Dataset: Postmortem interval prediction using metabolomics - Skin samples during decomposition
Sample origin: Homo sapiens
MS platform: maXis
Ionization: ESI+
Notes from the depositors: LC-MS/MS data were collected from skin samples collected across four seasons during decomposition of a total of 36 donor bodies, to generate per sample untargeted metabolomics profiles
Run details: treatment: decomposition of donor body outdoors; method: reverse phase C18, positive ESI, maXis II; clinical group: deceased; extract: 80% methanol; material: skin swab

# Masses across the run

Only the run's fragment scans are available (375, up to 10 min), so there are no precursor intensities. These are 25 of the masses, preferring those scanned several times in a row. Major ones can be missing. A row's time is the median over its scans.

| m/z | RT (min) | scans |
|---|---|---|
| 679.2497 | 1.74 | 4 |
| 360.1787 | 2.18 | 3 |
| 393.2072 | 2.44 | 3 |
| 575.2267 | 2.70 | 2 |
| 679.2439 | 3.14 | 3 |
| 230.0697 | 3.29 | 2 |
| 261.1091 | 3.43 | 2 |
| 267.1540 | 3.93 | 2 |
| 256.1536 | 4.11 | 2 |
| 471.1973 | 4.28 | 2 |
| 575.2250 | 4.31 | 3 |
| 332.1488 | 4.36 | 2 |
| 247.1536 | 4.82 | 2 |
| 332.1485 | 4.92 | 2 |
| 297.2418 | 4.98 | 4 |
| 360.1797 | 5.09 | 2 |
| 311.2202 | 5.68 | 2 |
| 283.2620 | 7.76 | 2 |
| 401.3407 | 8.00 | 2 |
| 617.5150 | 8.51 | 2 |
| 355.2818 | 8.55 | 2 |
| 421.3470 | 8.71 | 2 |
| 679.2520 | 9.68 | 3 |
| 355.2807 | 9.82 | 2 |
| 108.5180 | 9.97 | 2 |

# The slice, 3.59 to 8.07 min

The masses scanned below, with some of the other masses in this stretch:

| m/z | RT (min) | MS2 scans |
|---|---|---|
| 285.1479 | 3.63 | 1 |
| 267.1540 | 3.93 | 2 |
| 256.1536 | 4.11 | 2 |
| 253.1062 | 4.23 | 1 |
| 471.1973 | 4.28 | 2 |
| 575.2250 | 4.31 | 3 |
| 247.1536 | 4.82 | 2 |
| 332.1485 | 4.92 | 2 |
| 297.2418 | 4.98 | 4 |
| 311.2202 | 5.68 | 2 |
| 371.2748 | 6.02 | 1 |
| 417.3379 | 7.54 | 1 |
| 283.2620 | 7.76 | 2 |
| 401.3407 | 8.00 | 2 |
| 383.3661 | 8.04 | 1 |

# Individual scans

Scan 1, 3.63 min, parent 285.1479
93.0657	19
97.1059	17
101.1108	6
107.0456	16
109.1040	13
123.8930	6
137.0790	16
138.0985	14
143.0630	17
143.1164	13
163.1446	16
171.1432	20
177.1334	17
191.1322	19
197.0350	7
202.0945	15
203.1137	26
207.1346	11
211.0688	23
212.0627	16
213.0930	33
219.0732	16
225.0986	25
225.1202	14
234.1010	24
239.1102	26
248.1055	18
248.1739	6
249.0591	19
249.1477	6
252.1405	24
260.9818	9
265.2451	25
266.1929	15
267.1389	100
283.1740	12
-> Ion formula probably C18H21O3+. Much of the strong signal is not assigned to this ion.

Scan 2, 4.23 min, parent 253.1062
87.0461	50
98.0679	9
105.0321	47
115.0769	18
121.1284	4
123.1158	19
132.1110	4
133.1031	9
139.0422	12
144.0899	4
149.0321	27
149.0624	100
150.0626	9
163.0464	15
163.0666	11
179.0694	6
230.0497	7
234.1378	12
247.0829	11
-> Ion formula C13H17O5+; adduct and structure open. This scan alone may not settle the call. Much of the strong signal is not assigned to this ion.

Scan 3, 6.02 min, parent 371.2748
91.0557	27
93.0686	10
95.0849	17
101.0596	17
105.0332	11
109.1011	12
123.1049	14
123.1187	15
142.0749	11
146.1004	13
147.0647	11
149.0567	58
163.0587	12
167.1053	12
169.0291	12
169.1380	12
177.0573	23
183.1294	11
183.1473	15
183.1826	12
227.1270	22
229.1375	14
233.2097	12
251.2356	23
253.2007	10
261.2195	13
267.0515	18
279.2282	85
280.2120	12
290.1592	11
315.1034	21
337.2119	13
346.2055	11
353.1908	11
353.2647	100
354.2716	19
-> Ion formula probably C21H39O5+. This scan alone may not settle the call.

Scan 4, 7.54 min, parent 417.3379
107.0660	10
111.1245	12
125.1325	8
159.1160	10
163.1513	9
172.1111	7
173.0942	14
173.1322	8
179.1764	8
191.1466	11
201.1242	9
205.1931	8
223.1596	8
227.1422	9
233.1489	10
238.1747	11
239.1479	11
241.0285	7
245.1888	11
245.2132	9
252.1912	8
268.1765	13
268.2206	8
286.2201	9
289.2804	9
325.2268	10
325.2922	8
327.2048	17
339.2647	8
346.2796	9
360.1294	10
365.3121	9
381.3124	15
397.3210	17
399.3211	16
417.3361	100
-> Ion formula probably C27H45O3+. This scan alone may not settle the call.

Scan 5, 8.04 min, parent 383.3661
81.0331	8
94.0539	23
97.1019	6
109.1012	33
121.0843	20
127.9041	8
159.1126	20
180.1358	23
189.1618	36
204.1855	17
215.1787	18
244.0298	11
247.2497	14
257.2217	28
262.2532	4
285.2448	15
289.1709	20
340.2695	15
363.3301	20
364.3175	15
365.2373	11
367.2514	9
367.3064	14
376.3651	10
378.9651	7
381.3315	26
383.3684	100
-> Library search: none. No formula scored well. Small ions: 121.0843 C5H13O3+, 97.1019 C7H13+.

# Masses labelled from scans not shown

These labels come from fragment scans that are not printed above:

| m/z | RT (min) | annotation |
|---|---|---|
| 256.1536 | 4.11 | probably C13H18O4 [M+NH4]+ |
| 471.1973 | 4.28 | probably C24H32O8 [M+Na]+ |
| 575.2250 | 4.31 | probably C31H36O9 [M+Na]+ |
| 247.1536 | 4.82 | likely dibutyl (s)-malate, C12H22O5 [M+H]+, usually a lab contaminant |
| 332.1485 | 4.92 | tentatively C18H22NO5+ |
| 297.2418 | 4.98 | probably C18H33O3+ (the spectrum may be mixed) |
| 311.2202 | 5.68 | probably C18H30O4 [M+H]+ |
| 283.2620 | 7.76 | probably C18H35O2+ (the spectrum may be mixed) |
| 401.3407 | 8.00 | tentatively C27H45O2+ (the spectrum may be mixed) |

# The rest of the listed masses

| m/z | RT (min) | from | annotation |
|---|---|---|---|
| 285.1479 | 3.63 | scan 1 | tentatively C18H21O3+ (the spectrum may be mixed) |
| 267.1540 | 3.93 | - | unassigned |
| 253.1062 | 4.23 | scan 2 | probably C13H17O5+ (the spectrum may be mixed) |
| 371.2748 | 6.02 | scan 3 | tentatively C21H39O5+ |
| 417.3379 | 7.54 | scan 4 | tentatively C27H45O3+ |
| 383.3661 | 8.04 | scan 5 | unassigned |